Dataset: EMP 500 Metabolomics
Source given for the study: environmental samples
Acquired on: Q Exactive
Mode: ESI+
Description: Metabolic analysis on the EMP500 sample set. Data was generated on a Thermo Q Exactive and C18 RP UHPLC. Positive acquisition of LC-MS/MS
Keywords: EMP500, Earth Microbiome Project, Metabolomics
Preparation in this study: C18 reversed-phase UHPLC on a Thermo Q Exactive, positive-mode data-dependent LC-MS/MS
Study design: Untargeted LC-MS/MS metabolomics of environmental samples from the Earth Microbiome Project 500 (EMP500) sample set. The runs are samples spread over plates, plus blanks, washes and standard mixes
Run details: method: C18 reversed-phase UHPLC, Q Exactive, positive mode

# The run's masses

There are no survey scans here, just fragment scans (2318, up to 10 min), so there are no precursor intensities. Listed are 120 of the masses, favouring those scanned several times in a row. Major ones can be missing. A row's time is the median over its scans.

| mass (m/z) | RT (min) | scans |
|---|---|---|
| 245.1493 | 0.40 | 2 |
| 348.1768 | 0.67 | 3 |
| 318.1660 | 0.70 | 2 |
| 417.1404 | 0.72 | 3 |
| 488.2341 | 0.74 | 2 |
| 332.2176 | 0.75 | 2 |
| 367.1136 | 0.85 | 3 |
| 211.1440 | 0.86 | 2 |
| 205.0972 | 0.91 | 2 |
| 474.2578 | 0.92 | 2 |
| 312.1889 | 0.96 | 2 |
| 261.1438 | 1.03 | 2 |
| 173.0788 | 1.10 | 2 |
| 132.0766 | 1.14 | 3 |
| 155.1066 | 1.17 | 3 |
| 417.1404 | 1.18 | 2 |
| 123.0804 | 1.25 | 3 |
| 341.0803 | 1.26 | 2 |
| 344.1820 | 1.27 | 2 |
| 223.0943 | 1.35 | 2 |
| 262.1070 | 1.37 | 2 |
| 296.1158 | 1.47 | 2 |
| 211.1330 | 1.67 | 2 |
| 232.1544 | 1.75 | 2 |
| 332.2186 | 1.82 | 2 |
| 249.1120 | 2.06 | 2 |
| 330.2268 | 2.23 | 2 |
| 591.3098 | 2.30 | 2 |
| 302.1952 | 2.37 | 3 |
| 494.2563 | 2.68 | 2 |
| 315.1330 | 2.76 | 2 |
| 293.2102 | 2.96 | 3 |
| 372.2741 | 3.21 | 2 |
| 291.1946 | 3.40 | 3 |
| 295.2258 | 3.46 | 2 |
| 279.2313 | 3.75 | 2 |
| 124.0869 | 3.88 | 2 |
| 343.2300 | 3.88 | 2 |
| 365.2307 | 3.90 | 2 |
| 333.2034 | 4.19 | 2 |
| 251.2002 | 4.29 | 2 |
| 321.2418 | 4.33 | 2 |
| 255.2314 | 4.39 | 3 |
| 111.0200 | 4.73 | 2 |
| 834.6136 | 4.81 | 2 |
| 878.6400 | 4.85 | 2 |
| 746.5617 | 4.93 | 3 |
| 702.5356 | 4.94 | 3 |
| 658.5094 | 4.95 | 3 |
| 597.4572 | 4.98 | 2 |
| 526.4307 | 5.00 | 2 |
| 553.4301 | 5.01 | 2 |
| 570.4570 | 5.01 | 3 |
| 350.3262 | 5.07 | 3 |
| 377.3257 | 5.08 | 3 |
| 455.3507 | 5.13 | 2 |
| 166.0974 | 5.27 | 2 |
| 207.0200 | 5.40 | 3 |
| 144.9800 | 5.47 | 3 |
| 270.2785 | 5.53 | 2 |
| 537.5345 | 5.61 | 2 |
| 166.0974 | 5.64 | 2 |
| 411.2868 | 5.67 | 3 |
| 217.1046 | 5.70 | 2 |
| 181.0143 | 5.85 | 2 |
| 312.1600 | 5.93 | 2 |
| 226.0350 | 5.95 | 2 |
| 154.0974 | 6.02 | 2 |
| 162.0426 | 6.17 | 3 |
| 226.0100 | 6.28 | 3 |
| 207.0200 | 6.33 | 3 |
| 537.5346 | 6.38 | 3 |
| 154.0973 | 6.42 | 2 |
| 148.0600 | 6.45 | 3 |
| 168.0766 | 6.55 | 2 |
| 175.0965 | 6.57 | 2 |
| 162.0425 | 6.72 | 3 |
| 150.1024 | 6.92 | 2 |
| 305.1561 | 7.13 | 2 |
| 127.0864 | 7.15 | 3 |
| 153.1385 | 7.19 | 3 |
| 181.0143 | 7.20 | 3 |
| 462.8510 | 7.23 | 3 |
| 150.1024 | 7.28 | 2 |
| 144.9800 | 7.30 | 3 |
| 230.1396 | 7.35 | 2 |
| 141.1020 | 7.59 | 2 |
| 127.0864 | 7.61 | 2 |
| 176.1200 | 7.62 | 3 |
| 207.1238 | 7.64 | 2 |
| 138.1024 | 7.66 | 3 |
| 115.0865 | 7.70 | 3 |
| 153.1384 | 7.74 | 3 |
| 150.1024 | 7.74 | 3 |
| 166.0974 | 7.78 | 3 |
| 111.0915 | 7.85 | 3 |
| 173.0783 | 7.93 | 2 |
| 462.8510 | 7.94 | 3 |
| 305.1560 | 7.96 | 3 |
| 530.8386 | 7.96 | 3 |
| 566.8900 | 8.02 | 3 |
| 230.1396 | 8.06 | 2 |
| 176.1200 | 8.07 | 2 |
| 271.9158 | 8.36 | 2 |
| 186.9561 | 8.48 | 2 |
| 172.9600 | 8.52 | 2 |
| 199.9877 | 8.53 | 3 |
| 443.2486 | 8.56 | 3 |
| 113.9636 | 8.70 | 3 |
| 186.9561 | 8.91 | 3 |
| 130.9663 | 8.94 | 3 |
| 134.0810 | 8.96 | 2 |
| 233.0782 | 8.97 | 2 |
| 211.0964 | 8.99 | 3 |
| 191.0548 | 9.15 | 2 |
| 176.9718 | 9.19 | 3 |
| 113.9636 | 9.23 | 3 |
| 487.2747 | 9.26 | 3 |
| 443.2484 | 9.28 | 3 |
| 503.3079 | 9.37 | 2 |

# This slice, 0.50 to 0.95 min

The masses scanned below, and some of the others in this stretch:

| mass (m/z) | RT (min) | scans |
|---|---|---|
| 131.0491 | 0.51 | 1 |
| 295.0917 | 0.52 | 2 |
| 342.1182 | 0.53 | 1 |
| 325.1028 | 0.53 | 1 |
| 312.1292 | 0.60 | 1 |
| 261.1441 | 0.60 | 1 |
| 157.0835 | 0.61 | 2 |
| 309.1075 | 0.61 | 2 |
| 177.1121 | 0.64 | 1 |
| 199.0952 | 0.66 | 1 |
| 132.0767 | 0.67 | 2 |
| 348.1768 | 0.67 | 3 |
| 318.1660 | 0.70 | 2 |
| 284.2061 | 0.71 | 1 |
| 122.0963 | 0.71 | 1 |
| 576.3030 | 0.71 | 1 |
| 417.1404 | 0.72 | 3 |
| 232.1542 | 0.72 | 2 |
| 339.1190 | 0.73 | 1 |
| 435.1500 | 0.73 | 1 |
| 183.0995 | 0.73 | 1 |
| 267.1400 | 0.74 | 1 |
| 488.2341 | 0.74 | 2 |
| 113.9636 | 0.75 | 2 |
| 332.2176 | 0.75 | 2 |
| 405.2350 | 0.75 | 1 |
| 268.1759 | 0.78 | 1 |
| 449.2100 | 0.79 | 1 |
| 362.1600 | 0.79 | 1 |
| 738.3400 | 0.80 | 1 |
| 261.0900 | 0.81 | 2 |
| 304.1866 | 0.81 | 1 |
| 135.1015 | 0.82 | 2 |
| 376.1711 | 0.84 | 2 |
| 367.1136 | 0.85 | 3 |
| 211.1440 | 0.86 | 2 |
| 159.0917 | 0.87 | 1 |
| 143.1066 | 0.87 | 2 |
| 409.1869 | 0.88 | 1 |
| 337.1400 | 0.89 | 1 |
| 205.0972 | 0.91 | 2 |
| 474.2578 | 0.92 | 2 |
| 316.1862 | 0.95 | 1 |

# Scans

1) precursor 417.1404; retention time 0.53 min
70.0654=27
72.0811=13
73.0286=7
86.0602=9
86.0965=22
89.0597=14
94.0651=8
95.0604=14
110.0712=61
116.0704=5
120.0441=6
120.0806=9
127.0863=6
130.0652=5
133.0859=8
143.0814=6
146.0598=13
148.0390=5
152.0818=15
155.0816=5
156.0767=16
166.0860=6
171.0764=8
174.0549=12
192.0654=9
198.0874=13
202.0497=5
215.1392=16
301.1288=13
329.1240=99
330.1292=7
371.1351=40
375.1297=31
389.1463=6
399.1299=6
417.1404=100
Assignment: Likely formula C19H20N4O7 ([M+H]+, ion C19H21N4O7+). Estimated probability 0.93.
Annotated peaks: m/z 70.0654 C4H8N+; m/z 72.0811 C4H10N+; m/z 73.0286 C3H5O2+; m/z 86.0602 C4H8NO+; m/z 86.0965 C5H12N+; m/z 89.0597 C4H9O2+; m/z 94.0651 C6H8N+; m/z 95.0604 C5H7N2+; m/z 110.0712 C5H8N3+; m/z 116.0704 C5H10NO2+; m/z 120.0441 C7H6NO+; m/z 120.0806 C8H10N+; m/z 127.0863 C6H11N2O+; m/z 130.0652 C9H8N+; m/z 133.0859 C6H13O3+; m/z 143.0814 C6H11N2O2+; m/z 146.0598 C9H8NO+; m/z 148.0390 C8H6NO2+; m/z 152.0818 C7H10N3O+; m/z 155.0816 C7H11N2O2+; m/z 156.0767 C6H10N3O2+; m/z 166.0860 C9H12NO2+; m/z 171.0764 C7H11N2O3+; m/z 174.0549 C10H8NO2+; m/z 192.0654 C10H10NO3+; m/z 198.0874 C8H12N3O3+; m/z 202.0497 C11H8NO3+; m/z 329.1240 C16H17N4O4+; m/z 371.1351 C18H19N4O5+; m/z 375.1297 C17H19N4O6+; m/z 389.1463 C18H21N4O6+; m/z 399.1299 C19H19N4O6+; m/z 417.1404 C19H21N4O7+ precursor

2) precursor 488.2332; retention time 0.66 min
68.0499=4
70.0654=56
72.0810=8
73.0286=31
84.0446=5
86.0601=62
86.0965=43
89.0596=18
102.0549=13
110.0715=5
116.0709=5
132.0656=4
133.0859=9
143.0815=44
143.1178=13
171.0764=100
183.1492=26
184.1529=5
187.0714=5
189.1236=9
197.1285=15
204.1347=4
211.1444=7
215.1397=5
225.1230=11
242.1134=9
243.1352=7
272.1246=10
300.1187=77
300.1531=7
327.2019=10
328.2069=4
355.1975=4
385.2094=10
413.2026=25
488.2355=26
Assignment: Likely formula C20H33N5O9 ([M+H]+, ion C20H34N5O9+). Estimated probability 0.99. Likely class: Polypeptides.
Annotated peaks: m/z 68.0499 C4H6N+; m/z 70.0654 C4H8N+; m/z 72.0810 C4H10N+; m/z 73.0286 C3H5O2+; m/z 84.0446 C4H6NO+; m/z 86.0601 C4H8NO+; m/z 86.0965 C5H12N+; m/z 89.0596 C4H9O2+; m/z 102.0549 C4H8NO2+; m/z 110.0715 C5H8N3+; m/z 116.0709 C5H10NO2+; m/z 132.0656 C5H10NO3+; m/z 133.0859 C6H13O3+; m/z 143.0815 C6H11N2O2+; m/z 143.1178 C7H15N2O+; m/z 171.0764 C7H11N2O3+; m/z 183.1492 C10H19N2O+; m/z 187.0714 C7H11N2O4+; m/z 189.1236 C8H17N2O3+; m/z 197.1285 C10H17N2O2+; m/z 204.1347 C8H18N3O3+; m/z 211.1444 C11H19N2O2+; m/z 215.1397 C10H19N2O3+; m/z 225.1230 C11H17N2O3+; m/z 242.1134 C10H16N3O4+; m/z 243.1352 C11H19N2O4+; m/z 272.1246 C11H18N3O5+; m/z 300.1187 C12H18N3O6+; m/z 413.2026 C18H29N4O7+; m/z 488.2355 C20H34N5O9+ precursor

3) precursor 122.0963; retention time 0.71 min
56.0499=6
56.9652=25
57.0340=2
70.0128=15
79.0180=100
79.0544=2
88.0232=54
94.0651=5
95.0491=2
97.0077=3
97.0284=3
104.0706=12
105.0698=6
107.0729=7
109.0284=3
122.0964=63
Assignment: Ion formula C8H12N+; adduct and structure open. A better scan would help confirm this. Some main peaks are unassigned, so the spectrum may be mixed.

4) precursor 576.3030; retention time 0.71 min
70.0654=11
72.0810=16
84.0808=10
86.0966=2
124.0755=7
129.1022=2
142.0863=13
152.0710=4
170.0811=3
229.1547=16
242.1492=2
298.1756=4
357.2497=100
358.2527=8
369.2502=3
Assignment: Low-mass fragments fit 84.0808 C5H10N+, 72.0810 C4H10N+, 70.0654 C4H8N+. No formula scored well. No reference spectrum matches.

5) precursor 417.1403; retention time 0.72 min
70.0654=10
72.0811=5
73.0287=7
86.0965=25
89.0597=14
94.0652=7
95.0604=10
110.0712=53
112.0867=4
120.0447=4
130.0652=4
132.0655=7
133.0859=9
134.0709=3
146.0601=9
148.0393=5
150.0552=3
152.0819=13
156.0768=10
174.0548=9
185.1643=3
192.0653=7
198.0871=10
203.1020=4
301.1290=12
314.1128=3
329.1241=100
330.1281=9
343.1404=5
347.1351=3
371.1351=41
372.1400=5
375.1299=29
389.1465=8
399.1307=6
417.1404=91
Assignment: Likely formula C19H20N4O7 ([M+H]+, ion C19H21N4O7+). Estimated probability 0.93.
Annotated peaks: m/z 70.0654 C4H8N+; m/z 72.0811 C4H10N+; m/z 73.0287 C3H5O2+; m/z 86.0965 C5H12N+; m/z 89.0597 C4H9O2+; m/z 94.0652 C6H8N+; m/z 95.0604 C5H7N2+; m/z 110.0712 C5H8N3+; m/z 120.0447 C7H6NO+; m/z 130.0652 C9H8N+; m/z 132.0655 C5H10NO3+; m/z 133.0859 C6H13O3+; m/z 146.0601 C9H8NO+; m/z 148.0393 C8H6NO2+; m/z 152.0819 C7H10N3O+; m/z 156.0768 C6H10N3O2+; m/z 174.0548 C10H8NO2+; m/z 192.0653 C10H10NO3+; m/z 198.0871 C8H12N3O3+; m/z 203.1020 C8H15N2O4+; m/z 329.1241 C16H17N4O4+; m/z 343.1404 C17H19N4O4+; m/z 371.1351 C18H19N4O5+; m/z 375.1299 C17H19N4O6+; m/z 389.1465 C18H21N4O6+; m/z 399.1307 C19H19N4O6+; m/z 417.1404 C19H21N4O7+ precursor

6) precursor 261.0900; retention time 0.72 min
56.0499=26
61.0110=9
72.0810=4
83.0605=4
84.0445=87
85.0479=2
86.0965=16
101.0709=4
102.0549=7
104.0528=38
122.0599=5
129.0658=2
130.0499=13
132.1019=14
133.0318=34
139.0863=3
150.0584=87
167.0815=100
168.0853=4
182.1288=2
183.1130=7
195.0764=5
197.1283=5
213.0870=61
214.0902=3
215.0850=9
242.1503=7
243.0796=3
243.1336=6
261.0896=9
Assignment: Level 2: PyroGlu-Met | C10H16N2O4S | [M+H]+ | CSCCC(NC(=O)C1CCC(=O)N1)C(=O)O. Compound class: Organic acids and derivatives > Carboxylic acids and derivatives.
Annotated peaks: m/z 84.0445 C4H6NO+; m/z 86.0965 C5H12N+; m/z 102.0549 C4H8NO2+; m/z 104.0528 C4H10NS+; m/z 122.0599 C7H8NO+; m/z 130.0499 C5H8NO3+; m/z 132.1019 C6H14NO2+; m/z 133.0318 C5H9O2S+; m/z 139.0863 C7H11N2O+; m/z 150.0584 C5H12NO2S+; m/z 167.0815 C8H11N2O2+; m/z 195.0764 C9H11N2O3+; m/z 213.0870 C9H13N2O4+; m/z 215.0850 C9H15N2O2S+; m/z 243.0796 C10H15N2O3S+; m/z 261.0896 C10H17N2O4S+ precursor

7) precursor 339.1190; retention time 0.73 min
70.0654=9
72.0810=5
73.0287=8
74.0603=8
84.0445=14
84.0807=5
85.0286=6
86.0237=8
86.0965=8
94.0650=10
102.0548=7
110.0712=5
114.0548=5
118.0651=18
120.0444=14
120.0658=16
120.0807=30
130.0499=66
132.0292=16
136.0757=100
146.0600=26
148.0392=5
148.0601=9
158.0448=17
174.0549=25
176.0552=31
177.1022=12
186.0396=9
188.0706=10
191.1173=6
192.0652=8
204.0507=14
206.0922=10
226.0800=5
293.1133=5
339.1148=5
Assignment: Likely formula C15H18N2O7 ([M+H]+, ion C15H19N2O7+). Estimated probability 0.81. Likely class: Carboxylic acids and derivatives.
Annotated peaks: m/z 70.0654 C4H8N+; m/z 72.0810 C4H10N+; m/z 73.0287 C3H5O2+; m/z 74.0603 C3H8NO+; m/z 84.0445 C4H6NO+; m/z 84.0807 C5H10N+; m/z 85.0286 C4H5O2+; m/z 86.0237 C3H4NO2+; m/z 86.0965 C5H12N+; m/z 94.0650 C6H8N+; m/z 102.0548 C4H8NO2+; m/z 114.0548 C5H8NO2+; m/z 118.0651 C8H8N+; m/z 120.0444 C7H6NO+; m/z 120.0658 C4H10NO3+; m/z 120.0807 C8H10N+; m/z 130.0499 C5H8NO3+; m/z 132.0292 C4H6NO4+; m/z 136.0757 C8H10NO+; m/z 146.0600 C9H8NO+; m/z 148.0392 C8H6NO2+; m/z 148.0601 C5H10NO4+; m/z 158.0448 C6H8NO4+; m/z 174.0549 C10H8NO2+; m/z 176.0552 C6H10NO5+; m/z 177.1022 C10H13N2O+; m/z 186.0396 C7H8NO5+; m/z 188.0706 C11H10NO2+; m/z 191.1173 C11H15N2O+; m/z 192.0652 C10H10NO3+; m/z 204.0507 C7H10NO6+; m/z 293.1133 C14H17N2O5+; m/z 339.1148 C15H19N2O7+ precursor

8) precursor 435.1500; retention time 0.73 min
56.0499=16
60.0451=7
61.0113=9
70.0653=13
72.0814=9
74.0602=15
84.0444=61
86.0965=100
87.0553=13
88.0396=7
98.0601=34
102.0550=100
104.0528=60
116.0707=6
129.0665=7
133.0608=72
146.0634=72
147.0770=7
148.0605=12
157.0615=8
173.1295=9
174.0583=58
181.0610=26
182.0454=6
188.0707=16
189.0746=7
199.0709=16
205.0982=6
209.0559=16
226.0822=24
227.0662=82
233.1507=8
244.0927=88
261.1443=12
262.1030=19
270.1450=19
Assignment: Tentative composition C19H23N4O8+. Another ion of the same compound would help confirm this. Estimated probability 0.84.
Annotated peaks: m/z 56.0499 C3H6N+; m/z 60.0451 C2H6NO+; m/z 70.0653 C4H8N+; m/z 72.0814 C4H10N+; m/z 74.0602 C3H8NO+; m/z 84.0444 C4H6NO+; m/z 86.0965 C5H12N+; m/z 87.0553 C3H7N2O+; m/z 88.0396 C3H6NO2+; m/z 98.0601 C5H8NO+; m/z 102.0550 C4H8NO2+; m/z 116.0707 C5H10NO2+; m/z 129.0665 C5H9N2O2+; m/z 133.0608 C4H9N2O3+; m/z 147.0770 C5H11N2O3+; m/z 148.0605 C5H10NO4+; m/z 157.0615 C6H9N2O3+; m/z 181.0610 C8H9N2O3+; m/z 182.0454 C8H8NO4+; m/z 188.0707 C11H10NO2+; m/z 199.0709 C8H11N2O4+; m/z 205.0982 C11H13N2O2+; m/z 209.0559 C9H9N2O4+; m/z 226.0822 C9H12N3O4+; m/z 227.0662 C9H11N2O5+; m/z 244.0927 C9H14N3O5+; m/z 262.1030 C9H16N3O6+

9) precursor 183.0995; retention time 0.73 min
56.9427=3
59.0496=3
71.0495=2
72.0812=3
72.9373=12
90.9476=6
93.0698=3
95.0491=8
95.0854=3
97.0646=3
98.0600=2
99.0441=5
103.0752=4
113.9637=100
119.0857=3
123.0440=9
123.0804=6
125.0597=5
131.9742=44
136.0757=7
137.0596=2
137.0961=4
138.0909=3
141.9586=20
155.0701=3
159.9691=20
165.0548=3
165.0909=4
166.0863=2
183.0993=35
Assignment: Reads as inorganic or metal-containing ion. A better scan would help confirm this. Estimated probability 0.78.

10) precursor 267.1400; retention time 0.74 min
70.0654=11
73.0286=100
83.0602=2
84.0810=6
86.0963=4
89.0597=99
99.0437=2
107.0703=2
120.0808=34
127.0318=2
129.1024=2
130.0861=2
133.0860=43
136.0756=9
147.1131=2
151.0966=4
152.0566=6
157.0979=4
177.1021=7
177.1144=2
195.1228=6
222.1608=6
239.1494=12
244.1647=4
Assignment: Low-mass fragments fit 89.0597 C4H9O2+, 73.0286 C3H5O2+. Often a marker: 89.0597 (polyethylene glycol unit); isomers are possible. No formula scored well. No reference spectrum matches.

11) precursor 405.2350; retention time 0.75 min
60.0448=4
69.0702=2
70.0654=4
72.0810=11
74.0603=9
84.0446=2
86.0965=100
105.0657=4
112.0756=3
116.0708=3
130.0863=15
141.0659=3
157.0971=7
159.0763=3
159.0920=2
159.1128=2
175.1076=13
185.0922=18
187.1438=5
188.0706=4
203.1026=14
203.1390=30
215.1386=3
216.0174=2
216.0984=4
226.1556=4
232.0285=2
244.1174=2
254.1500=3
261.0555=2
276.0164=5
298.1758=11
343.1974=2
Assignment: Likely formula C17H32N4O7 ([M+H]+, ion C17H33N4O7+). Estimated probability 0.81.
Annotated peaks: m/z 60.0448 C2H6NO+; m/z 72.0810 C4H10N+; m/z 74.0603 C3H8NO+; m/z 86.0965 C5H12N+; m/z 130.0863 C6H12NO2+; m/z 157.0971 C7H13N2O2+; m/z 175.1076 C7H15N2O3+; m/z 185.0922 C8H13N2O3+; m/z 187.1438 C9H19N2O2+; m/z 203.1026 C8H15N2O4+; m/z 203.1390 C9H19N2O3+; m/z 298.1758 C14H24N3O4+
Chance of each structure for C17H32N4O7 [M+H]+: CCC(C)C(NC(=O)C(NC(=O)C(N)C(C)O)C(C)O)C(=O)NC(C)C(=O)O (in silico), p=0.08; CC(C)CC(N)C(=O)NC(C(=O)NC(C(=O)NC(C)C(=O)O)C(C)O)C(C)O (in silico), p=0.03; something else, p=0.89

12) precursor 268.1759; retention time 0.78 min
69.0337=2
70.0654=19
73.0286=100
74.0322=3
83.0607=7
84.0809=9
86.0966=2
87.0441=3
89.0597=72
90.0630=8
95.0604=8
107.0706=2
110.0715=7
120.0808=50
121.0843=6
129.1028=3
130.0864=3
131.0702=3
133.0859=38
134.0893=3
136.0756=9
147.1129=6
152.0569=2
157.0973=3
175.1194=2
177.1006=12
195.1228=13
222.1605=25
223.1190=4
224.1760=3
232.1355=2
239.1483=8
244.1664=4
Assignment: Ion formula C11H26NO6+; adduct and structure open. Estimated probability 1.00.
Annotated peaks: m/z 73.0286 C3H5O2+; m/z 89.0597 C4H9O2+; m/z 133.0859 C6H13O3+; m/z 195.1228 C8H19O5+; m/z 239.1483 C10H23O6+

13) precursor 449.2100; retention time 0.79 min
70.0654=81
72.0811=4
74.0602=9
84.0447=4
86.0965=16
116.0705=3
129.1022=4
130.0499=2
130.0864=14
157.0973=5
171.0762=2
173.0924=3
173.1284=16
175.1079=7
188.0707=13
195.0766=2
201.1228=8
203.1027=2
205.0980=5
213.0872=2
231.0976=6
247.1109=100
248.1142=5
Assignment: Low-mass fragments fit 130.0864 C6H12NO2+, 86.0965 C5H12N+, 74.0602 C3H8NO+, 70.0654 C4H8N+. Often a marker: 86.0965 (leucine or isoleucine immonium), 70.0654 (proline immonium); isomers are possible. Candidate ion formulas, none certain: C23H33N2O5S+, score 0.28. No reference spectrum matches.

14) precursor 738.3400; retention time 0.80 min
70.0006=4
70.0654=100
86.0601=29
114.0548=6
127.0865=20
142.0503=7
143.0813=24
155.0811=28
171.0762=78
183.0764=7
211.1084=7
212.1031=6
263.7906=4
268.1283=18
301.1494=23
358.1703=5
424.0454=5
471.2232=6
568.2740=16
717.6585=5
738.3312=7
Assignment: Low-mass fragments fit 171.0762 C7H11N2O3+, 143.0813 C6H11N2O2+, 142.0503 C6H8NO3+, 114.0548 C5H8NO2+, 86.0601 C4H8NO+, 70.0654 C4H8N+. Often a marker: 70.0654 (proline immonium); isomers are possible. No formula scored well. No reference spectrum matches.

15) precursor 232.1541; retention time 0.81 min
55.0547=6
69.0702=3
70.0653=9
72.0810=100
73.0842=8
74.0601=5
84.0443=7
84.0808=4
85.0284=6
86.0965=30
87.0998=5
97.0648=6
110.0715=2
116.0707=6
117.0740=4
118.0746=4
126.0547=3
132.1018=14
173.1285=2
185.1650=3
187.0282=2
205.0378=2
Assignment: Ion formula C11H22NO4+; adduct and structure open. Estimated probability 1.00. Likely class: Carboxylic acids and derivatives.
Annotated peaks: m/z 55.0547 C4H7+; m/z 70.0653 C4H8N+; m/z 72.0810 C4H10N+; m/z 74.0601 C3H8NO+; m/z 84.0443 C4H6NO+; m/z 84.0808 C5H10N+; m/z 85.0284 C4H5O2+; m/z 86.0965 C5H12N+; m/z 97.0648 C6H9O+; m/z 116.0707 C5H10NO2+; m/z 132.1018 C6H14NO2+

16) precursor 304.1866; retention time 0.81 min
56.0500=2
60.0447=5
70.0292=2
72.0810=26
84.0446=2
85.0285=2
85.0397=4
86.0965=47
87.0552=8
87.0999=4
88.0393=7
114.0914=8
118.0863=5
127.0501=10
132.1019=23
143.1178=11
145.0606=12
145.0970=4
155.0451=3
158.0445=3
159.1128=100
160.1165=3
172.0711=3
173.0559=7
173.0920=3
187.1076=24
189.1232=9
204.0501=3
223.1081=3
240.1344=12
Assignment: Likely formula C13H25N3O5 ([M+H]+, ion C13H26N3O5+). Estimated probability 0.98.
Annotated peaks: m/z 60.0447 C2H6NO+; m/z 72.0810 C4H10N+; m/z 85.0397 C3H5N2O+; m/z 86.0965 C5H12N+; m/z 87.0552 C3H7N2O+; m/z 88.0393 C3H6NO2+; m/z 114.0914 C6H12NO+; m/z 118.0863 C5H12NO2+; m/z 127.0501 C5H7N2O2+; m/z 132.1019 C6H14NO2+; m/z 143.1178 C7H15N2O+; m/z 145.0606 C5H9N2O3+; m/z 159.1128 C7H15N2O2+; m/z 173.0559 C6H9N2O4+; m/z 187.1076 C8H15N2O3+; m/z 189.1232 C8H17N2O3+; m/z 240.1344 C11H18N3O3+
Chance of each structure for C13H25N3O5 [M+H]+: Ser-Val-Val, CC(C)C(NC(=O)C(NC(=O)C(N)CO)C(C)C)C(=O)O, p=0.32; something else, p=0.68

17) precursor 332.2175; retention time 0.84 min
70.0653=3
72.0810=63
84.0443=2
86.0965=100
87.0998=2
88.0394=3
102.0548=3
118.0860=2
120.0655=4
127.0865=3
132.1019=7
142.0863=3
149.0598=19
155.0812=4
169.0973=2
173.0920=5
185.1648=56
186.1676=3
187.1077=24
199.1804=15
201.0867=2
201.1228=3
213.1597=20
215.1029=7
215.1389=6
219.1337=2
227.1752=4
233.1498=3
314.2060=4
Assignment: Likely formula C15H29N3O5 ([M+H]+, ion C15H30N3O5+). Estimated probability 0.97.
Annotated peaks: m/z 72.0810 C4H10N+; m/z 86.0965 C5H12N+; m/z 132.1019 C6H14NO2+; m/z 149.0598 C9H9O2+; m/z 155.0812 C7H11N2O2+; m/z 173.0920 C7H13N2O3+; m/z 185.1648 C10H21N2O+; m/z 187.1077 C8H15N2O3+; m/z 199.1804 C11H23N2O+; m/z 213.1597 C11H21N2O2+; m/z 215.1029 C9H15N2O4+; m/z 215.1389 C10H19N2O3+; m/z 227.1752 C12H23N2O2+
Chance of each structure for C15H29N3O5 [M+H]+: Leu-Val-Thr, CC(C)CC(N)C(=O)NC(C(=O)NC(C(=O)O)C(C)O)C(C)C, p=0.09; Ile-Val-Thr, CCC(C)C(N)C(=O)NC(C(=O)NC(C(=O)O)C(C)O)C(C)C, p=0.03; something else, p=0.88

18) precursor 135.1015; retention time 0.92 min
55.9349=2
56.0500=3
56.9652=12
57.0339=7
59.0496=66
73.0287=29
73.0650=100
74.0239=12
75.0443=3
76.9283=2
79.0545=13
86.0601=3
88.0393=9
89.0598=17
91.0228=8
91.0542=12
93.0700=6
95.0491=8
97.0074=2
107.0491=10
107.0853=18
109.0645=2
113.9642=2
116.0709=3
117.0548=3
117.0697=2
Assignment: Ion formula C6H15O3+; adduct and structure open. Estimated probability 0.99.
Annotated peaks: m/z 57.0339 C3H5O+; m/z 59.0496 C3H7O+; m/z 73.0287 C3H5O2+; m/z 73.0650 C4H9O+; m/z 89.0598 C4H9O2+
Chance of each structure for C6H14O3 [M+H]+: Diglyme, COCCOCCOC, p=0.25; 1,2,6-Hexanetriol, OCCCCC(O)CO, p=0.18; 2-(2-Ethoxyethoxy)ethanol, CCOCCOCCO, p=0.16; something else, p=0.41

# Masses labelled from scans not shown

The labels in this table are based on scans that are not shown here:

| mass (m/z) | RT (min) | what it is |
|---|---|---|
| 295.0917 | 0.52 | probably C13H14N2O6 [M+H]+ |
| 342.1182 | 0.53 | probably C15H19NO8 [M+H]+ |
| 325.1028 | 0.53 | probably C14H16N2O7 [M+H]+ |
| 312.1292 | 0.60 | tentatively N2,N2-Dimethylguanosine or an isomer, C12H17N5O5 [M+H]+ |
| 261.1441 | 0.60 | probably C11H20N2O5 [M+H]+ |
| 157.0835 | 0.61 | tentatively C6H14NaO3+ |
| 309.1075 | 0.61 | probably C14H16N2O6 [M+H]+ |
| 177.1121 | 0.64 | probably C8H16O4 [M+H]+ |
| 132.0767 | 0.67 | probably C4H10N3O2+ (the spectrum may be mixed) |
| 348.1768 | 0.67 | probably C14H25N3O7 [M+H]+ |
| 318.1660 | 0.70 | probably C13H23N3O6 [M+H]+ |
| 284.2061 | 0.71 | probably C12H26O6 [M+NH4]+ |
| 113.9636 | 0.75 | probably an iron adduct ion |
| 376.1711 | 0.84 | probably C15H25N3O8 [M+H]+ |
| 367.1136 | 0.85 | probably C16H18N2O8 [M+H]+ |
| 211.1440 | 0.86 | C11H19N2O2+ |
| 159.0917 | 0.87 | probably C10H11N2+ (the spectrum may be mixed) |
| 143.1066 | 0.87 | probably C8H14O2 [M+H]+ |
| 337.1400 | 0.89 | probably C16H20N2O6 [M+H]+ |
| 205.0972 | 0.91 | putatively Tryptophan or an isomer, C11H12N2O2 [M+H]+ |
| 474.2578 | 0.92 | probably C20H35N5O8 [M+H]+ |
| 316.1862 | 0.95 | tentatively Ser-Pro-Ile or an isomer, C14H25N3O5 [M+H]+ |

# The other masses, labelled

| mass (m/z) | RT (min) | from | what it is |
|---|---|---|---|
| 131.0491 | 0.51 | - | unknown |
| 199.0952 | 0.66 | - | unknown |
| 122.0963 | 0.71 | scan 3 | probably C8H12N+ (the spectrum may be mixed) |
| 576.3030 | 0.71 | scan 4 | unknown |
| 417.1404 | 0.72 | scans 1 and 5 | probably C19H20N4O7 [M+H]+ |
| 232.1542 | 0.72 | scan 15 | C11H22NO4+ |
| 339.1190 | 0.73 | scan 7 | probably C15H18N2O7 [M+H]+ |
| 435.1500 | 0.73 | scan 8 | tentatively C19H23N4O8+ |
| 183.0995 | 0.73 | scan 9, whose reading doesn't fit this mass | unknown |
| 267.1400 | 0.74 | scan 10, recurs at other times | unknown (perhaps background, or a peak's tail) |
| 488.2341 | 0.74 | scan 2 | probably C20H33N5O9 [M+H]+ |
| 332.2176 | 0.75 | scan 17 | probably C15H29N3O5 [M+H]+ |
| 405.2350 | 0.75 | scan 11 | probably C17H32N4O7 [M+H]+ |
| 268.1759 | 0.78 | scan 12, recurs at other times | C11H26NO6+ (perhaps background, or a peak's tail) |
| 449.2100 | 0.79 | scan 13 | unknown |
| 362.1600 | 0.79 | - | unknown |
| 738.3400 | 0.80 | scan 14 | unknown |
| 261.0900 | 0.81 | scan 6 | putatively PyroGlu-Met, C10H16N2O4S [M+H]+ |
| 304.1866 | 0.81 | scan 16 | probably C13H25N3O5 [M+H]+ |
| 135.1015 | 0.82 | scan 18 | C6H15O3+ |
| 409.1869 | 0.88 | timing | probably [2M+H]+ of the molecule that gives 205.0972 (putatively Tryptophan or an isomer) |

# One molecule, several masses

- At 0.91 min, 2 masses probably come from one molecule, putatively Tryptophan or an isomer (C11H12N2O2): 205.0972 [M+H]+ and 409.1869 [2M+H]+.